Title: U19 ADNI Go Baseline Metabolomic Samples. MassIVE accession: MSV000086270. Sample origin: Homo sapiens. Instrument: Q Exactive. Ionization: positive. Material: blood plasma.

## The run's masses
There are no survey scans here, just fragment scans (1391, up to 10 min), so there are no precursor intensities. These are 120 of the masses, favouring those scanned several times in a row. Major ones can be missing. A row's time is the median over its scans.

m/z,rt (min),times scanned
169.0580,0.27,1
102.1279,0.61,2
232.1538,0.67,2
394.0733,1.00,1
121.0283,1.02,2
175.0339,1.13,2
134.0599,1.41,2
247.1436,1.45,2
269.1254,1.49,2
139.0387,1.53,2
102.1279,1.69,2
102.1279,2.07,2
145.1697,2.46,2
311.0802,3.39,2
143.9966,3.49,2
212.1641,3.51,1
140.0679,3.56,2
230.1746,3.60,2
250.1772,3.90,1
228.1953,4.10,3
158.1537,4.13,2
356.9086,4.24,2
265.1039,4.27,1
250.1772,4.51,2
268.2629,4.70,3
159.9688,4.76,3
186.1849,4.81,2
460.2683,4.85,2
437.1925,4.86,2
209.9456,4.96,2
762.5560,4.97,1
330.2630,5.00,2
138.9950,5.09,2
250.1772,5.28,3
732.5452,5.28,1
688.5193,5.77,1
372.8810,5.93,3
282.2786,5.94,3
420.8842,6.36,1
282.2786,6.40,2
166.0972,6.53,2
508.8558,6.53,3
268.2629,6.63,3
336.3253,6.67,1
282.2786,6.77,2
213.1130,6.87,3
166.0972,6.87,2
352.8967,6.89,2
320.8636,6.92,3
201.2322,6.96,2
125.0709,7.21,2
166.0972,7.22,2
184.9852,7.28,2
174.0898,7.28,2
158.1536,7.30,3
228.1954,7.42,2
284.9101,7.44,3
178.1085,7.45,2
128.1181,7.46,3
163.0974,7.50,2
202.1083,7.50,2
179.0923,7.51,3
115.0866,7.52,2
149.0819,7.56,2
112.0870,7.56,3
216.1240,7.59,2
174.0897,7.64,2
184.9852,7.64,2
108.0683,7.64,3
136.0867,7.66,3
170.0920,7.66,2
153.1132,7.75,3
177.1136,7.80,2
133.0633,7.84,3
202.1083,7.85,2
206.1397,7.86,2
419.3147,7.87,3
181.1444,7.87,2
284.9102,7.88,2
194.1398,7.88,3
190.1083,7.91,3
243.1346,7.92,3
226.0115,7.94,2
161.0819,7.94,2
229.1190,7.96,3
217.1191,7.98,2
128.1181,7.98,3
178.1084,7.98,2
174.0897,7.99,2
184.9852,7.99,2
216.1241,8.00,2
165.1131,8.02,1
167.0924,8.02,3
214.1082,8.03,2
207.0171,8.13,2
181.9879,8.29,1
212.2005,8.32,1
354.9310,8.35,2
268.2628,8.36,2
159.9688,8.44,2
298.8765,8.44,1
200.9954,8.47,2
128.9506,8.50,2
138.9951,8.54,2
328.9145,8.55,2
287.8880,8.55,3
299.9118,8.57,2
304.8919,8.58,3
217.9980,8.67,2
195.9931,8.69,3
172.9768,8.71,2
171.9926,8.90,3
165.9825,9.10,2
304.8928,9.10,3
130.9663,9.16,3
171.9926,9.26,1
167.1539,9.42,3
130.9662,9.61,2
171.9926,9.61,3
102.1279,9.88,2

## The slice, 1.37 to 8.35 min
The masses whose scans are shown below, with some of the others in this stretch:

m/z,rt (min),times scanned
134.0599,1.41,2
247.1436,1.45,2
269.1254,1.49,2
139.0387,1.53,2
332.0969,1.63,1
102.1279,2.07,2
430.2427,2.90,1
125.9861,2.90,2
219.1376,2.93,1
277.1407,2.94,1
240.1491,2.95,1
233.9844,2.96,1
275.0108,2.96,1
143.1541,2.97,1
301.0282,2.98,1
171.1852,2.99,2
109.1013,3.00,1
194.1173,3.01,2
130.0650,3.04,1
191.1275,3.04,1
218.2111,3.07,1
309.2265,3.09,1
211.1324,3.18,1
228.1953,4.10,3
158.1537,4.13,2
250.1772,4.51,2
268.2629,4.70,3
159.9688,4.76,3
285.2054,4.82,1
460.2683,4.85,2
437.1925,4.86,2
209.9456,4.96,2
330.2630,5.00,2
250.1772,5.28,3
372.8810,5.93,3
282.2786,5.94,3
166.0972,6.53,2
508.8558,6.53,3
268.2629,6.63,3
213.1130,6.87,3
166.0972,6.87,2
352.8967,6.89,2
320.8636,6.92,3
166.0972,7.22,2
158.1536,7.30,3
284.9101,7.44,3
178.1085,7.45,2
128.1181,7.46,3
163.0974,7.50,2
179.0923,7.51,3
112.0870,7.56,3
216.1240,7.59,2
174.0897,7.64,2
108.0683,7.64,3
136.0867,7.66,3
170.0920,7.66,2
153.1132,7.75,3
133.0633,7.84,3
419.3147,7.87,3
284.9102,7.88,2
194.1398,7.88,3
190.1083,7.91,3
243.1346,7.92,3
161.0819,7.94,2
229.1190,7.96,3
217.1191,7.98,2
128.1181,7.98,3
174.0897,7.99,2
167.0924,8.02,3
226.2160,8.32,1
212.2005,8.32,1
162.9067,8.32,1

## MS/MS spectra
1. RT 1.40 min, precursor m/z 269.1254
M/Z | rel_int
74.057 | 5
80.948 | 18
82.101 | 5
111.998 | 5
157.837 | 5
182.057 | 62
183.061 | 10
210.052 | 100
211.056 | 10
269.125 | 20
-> Ion formula C14H18N2NaO2+; adduct and structure open. This ion alone may not settle the call. (p = 0.98).
Fragment ions: 269.125 = C14H18N2NaO2+ precursor | 210.052 = C11H9NNaO2+ (C3H9N lost) | 182.057 = C10H9NNaO+ (C4H9NO lost)

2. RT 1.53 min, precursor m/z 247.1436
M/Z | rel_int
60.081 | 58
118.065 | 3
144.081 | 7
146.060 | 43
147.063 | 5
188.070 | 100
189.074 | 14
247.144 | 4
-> Neutral formula C14H18N2O2 ([M+H]+); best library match Hypaphorine, SMILES [O-]C(=O)C(Cc1c[nH]c2ccccc12)[N+](C)(C)C.
Fragment ions: 247.144 = C14H19N2O2+ precursor | 188.070 = C11H10NO2+ (C3H9N lost) | 146.060 = C9H8NO+ | 144.081 = C10H10N+ | 118.065 = C8H8N+ | 60.081 = C3H10N+ protonated trimethylamine

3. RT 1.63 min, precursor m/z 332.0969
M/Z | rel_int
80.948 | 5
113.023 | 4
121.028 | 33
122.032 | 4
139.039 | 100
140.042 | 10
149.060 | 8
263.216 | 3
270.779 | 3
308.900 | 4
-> Likely formula C13H14O9 ([M+NH4]+, ion C13H18NO9+). (p = 0.97). Likely class: Organooxygen compounds.
Fragment ions: 149.060 = C9H9O2+ | 139.039 = C7H7O3+ | 121.028 = C7H5O2+
Chance of each structure for C13H14O9 [M+NH4]+: 1-Salicylate glucuronide, O=C(O)c1ccccc1OC1OC(C(=O)O)C(O)C(O)C1O: 24% | Salicylacyl glucuronide, O=C(OC1OC(C(=O)O)C(O)C(O)C1O)c1ccccc1O: 13% | O=C(O)c1ccc(OC2OC(C(=O)O)C(O)C(O)C2O)cc1: 5% | none of these: 58%

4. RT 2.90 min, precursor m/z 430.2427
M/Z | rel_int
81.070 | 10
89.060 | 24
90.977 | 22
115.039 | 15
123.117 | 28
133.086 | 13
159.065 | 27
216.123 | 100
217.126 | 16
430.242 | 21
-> Tentatively COC(=O)CCC(=O)OCCN1C(C)(C)CC(OC(=O)CCC(=O)OC)CC1(C)C (C21H35NO8, [M+H]+). (p = 0.66).
Fragment ions: 430.242 = C21H36NO8+ precursor | 216.123 = C10H18NO4+ | 159.065 = C7H11O4+ | 133.086 = C6H13O3+ | 123.117 = C9H15+ | 115.039 = C5H7O3+ | 89.060 = C4H9O2+ | 81.070 = C6H9+
Chance of each structure for C21H35NO8 [M+H]+: COC(=O)CCC(=O)OCCN1C(C)(C)CC(OC(=O)CCC(=O)OC)CC1(C)C: 66% | none of these: 34%

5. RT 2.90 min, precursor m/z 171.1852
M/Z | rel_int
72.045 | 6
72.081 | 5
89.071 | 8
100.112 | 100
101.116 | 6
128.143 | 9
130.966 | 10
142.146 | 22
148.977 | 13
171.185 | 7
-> Likely formula C10H22N2 ([M+H]+, ion C10H23N2+). (p = 0.89).
Fragment ions: 171.185 = C10H23N2+ precursor | 128.143 = C8H18N+ (C2H5N lost) | 100.112 = C6H14N+ (C4H9N lost) | 72.081 = C4H10N+ (C6H13N lost)
Chance of each structure for C10H22N2 [M+H]+: N,N,N',N'-tetraethylethene-1,2-diamine, CCN(C=CN(CC)CC)CC: 17% | none of these: 83%

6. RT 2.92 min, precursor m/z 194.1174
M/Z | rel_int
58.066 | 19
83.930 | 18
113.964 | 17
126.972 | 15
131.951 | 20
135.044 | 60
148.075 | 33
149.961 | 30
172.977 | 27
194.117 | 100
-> Ion formula C11H16NO2+; adduct and structure open. A better scan would help confirm this.

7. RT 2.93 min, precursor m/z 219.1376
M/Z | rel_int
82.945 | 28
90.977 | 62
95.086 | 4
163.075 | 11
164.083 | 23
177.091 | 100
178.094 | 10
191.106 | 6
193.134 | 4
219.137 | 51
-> Likely formula C14H18O2 ([M+H]+, ion C14H19O2+). (p = 0.73).
Fragment ions: 219.137 = C14H19O2+ precursor | 191.106 = C12H15O2+ (C2H4 lost) | 177.091 = C11H13O2+ (C3H6 lost) | 164.083 = C10H12O2+• | 163.075 = C10H11O2+ (C4H8 lost)
Chance of each structure for C14H18O2 [M+H]+: 2,2,7,7-tetramethyl-3,6-dihydrofuro[3,2-g][1]benzofuran, CC1(C)Cc2ccc3c(c2O1)OC(C)(C)C3: 37% | 2,2-dimethyl-7-(2-methylprop-2-enoxy)-3H-1-benzofuran, C=C(C)COc1cccc2c1OC(C)(C)C2: 16% | 3,8-dimethyl-2,3,4,7,8,9-hexahydropyrano[2,3-g]chromene, CC1COc2cc3c(cc2C1)OCC(C)C3: 6% | none of these: 41%

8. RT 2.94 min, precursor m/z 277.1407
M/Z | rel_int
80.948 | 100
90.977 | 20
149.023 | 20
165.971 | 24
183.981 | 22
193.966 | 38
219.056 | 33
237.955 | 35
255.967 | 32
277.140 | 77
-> Tentative composition C14H22NaO4+. This ion alone may not settle the call. Much of the strong signal is not assigned to this ion.

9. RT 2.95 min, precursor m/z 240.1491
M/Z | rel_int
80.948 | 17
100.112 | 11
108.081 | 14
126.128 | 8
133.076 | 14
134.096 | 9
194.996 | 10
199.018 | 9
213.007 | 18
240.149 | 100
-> Tentative composition C15H18N3+.

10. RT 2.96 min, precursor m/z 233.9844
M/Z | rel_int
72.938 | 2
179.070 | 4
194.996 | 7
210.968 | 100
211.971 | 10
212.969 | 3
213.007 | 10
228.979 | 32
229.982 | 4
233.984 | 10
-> Likely inorganic or metal-containing ion. (p = 0.80)

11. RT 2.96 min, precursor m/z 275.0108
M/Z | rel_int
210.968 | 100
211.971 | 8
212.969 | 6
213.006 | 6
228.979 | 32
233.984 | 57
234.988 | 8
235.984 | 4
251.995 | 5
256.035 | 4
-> Likely inorganic or metal-containing ion. (p = 0.80)

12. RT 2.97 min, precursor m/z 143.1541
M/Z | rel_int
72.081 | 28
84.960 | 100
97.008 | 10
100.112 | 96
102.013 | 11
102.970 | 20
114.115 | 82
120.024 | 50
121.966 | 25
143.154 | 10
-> Likely formula C8H18N2 ([M+H]+, ion C8H19N2+). Much of the strong signal is not assigned to this ion.

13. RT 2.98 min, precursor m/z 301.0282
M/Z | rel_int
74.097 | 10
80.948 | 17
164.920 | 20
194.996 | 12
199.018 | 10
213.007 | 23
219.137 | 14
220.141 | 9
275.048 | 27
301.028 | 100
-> No confident match or formula.

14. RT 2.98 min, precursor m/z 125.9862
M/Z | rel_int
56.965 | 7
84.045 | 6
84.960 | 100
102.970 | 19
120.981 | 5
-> Probably not a sample metabolite as such: calcium adduct ion, CaC3H4NO2+. (p = 0.65)

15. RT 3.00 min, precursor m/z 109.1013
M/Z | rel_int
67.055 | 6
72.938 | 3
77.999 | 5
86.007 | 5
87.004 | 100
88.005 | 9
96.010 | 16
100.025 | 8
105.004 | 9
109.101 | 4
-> Ion formula C8H13+; adduct and structure open. Possibly formed in the source. Much of the strong signal is not assigned to this ion.

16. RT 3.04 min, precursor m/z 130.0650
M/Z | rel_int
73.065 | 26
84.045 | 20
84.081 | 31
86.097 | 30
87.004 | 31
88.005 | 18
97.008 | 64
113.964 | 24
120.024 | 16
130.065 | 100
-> Ion formula C9H8N+; adduct and structure open. Possibly formed in the source. Much of the strong signal is not assigned to this ion.

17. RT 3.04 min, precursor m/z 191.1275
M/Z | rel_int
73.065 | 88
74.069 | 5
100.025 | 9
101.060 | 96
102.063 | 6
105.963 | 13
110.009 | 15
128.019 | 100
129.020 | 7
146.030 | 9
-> Likely formula C9H18O4 ([M+H]+, ion C9H19O4+). (p = 0.96).
Fragment ions: 101.060 = C5H9O2+ (C4H10O2 lost) | 73.065 = C4H9O+
Chance of each structure for C9H18O4 [M+H]+: 1-(1-methoxypropan-2-yloxy)propan-2-yl acetate, COCC(C)OCC(C)OC(C)=O: 35% | none of these: 65%

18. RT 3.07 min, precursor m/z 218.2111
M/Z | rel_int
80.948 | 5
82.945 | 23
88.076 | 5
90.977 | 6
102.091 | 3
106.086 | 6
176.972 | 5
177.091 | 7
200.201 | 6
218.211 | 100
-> Ion formula C12H28NO2+; adduct and structure open.

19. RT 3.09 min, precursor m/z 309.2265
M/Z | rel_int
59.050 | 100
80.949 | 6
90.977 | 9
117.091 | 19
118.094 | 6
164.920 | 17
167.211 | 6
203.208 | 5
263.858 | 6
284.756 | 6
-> Tentatively PPG (5), CC(O)COC(C)COC(C)COC(C)COC(C)CO (C15H32O6, [M+H]+). (p = 0.53). Likely class: Organooxygen compounds. A better scan would help confirm this.
Fragment ions: 117.091 = C6H13O2+ | 59.050 = C3H7O+
Chance of each structure for C15H32O6 [M+H]+: PPG (5), CC(O)COC(C)COC(C)COC(C)COC(C)CO: 53% | CC(O)COC(C)COCC(C)OCC(C)OCC(C)O: 6% | none of these: 41%

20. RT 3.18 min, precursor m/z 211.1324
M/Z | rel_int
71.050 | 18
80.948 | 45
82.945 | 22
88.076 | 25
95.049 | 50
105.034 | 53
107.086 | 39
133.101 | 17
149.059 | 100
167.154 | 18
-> Ion formula C12H19O3+; adduct and structure open. (p = 0.99).
Fragment ions: 149.059 = C9H9O2+ | 133.101 = C10H13+ (C2H6O3 lost) | 107.086 = C8H11+ | 105.034 = C7H5O+ | 95.049 = C6H7O+ | 71.050 = C4H7O+

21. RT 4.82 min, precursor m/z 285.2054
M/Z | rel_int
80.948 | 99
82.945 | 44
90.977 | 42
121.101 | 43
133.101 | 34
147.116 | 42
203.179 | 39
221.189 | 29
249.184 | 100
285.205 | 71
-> Ion formula C16H29O4+; adduct and structure open. (p = 0.93).
Fragment ions: 285.205 = C16H29O4+ precursor | 249.184 = C16H25O2+ (2 H2O lost) | 221.189 = C15H25O+ (CH2O2 + H2O lost) | 203.179 = C15H23+ | 147.116 = C11H15+ | 133.101 = C10H13+ | 121.101 = C9H13+

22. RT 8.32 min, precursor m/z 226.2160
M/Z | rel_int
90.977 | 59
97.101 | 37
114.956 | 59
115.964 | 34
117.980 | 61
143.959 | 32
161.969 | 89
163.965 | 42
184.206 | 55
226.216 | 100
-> Likely inorganic or metal-containing ion. (p = 0.80)

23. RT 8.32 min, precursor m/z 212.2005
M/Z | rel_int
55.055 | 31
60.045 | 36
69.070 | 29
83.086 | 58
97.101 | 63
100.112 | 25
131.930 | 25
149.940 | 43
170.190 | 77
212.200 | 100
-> Likely formula C13H25NO ([M+H]+, ion C13H26NO+). (p = 0.85).
Fragment ions: 212.200 = C13H26NO+ precursor | 170.190 = C11H24N+ (C2H2O lost) | 100.112 = C6H14N+ | 97.101 = C7H13+ | 83.086 = C6H11+ | 69.070 = C5H9+ | 60.045 = C2H6NO+ | 55.055 = C4H7+

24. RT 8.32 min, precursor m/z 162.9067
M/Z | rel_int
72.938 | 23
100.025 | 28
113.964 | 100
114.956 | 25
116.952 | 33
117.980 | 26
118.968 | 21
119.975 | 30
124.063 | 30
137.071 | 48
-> Likely inorganic or metal-containing ion. (p = 0.80)

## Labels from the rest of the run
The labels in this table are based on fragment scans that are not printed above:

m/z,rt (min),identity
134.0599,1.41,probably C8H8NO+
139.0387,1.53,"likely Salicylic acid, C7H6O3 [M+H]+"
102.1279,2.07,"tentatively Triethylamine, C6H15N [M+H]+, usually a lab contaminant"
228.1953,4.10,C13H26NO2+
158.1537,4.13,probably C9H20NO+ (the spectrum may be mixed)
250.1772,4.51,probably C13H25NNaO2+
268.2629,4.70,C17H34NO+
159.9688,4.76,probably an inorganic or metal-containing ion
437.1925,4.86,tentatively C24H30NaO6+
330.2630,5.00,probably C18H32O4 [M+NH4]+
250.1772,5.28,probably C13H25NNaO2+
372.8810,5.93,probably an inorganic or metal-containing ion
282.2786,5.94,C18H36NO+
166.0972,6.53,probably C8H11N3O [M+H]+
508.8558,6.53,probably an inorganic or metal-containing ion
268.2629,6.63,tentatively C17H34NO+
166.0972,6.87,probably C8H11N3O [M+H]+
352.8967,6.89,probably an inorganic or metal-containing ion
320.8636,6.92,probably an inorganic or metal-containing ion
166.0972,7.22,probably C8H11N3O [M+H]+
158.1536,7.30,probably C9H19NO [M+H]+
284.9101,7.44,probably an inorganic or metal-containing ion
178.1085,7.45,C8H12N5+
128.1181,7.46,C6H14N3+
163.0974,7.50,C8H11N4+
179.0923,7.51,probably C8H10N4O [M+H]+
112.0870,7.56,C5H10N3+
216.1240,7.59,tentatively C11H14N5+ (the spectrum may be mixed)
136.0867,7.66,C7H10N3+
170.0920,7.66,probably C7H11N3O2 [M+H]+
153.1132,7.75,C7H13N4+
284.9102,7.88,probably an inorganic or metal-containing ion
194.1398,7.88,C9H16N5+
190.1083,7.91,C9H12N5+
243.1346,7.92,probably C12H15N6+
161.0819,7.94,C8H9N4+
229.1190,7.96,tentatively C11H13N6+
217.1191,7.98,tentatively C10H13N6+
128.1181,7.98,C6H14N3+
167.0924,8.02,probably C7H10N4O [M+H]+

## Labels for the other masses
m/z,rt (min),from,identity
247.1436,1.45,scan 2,"putatively Hypaphorine, C14H18N2O2 [M+H]+"
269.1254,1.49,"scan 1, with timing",probably [M+Na]+ of the molecule that gives 247.1436 (putatively Hypaphorine)
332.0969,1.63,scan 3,probably C13H14O9 [M+NH4]+
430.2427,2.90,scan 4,"tentatively COC(=O)CCC(=O)OCCN1C(C)(C)CC(OC(=O)CCC(=O)OC)CC1(C)C, C21H35NO8 [M+H]+, usually a lab contaminant"
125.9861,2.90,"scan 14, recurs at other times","probably a calcium adduct ion (perhaps background, or a peak's tail)"
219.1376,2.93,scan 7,probably C14H18O2 [M+H]+
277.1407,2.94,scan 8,tentatively C14H22NaO4+ (the spectrum may be mixed)
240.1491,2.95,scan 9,tentatively C15H18N3+
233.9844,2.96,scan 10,probably an inorganic or metal-containing ion
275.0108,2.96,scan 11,probably an inorganic or metal-containing ion
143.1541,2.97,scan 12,probably C8H18N2 [M+H]+ (the spectrum may be mixed)
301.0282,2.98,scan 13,unknown
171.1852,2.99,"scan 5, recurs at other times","probably C10H22N2 [M+H]+ (perhaps background, or a peak's tail)"
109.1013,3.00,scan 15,probably C8H13+ (the spectrum may be mixed)
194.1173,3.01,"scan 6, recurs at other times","probably C11H16NO2+ (perhaps background, or a peak's tail)"
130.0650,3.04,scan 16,probably C9H8N+ (the spectrum may be mixed)
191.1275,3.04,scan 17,probably C9H18O4 [M+H]+
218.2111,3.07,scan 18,probably C12H28NO2+
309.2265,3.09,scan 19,"tentatively PPG (5), C15H32O6 [M+H]+, usually a lab contaminant"
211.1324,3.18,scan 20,C12H19O3+
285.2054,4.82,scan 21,C16H29O4+
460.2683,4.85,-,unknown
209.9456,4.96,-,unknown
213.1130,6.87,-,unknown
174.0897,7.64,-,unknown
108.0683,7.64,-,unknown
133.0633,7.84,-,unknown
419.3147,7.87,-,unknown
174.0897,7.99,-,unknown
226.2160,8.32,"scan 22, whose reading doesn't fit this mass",unknown
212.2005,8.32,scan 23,probably C13H25NO [M+H]+
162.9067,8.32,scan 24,probably an inorganic or metal-containing ion

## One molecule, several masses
- At 1.45 min, 2 masses probably come from one molecule, putatively Hypaphorine (C14H18N2O2): 247.1436 [M+H]+ and 269.1254 [M+Na]+.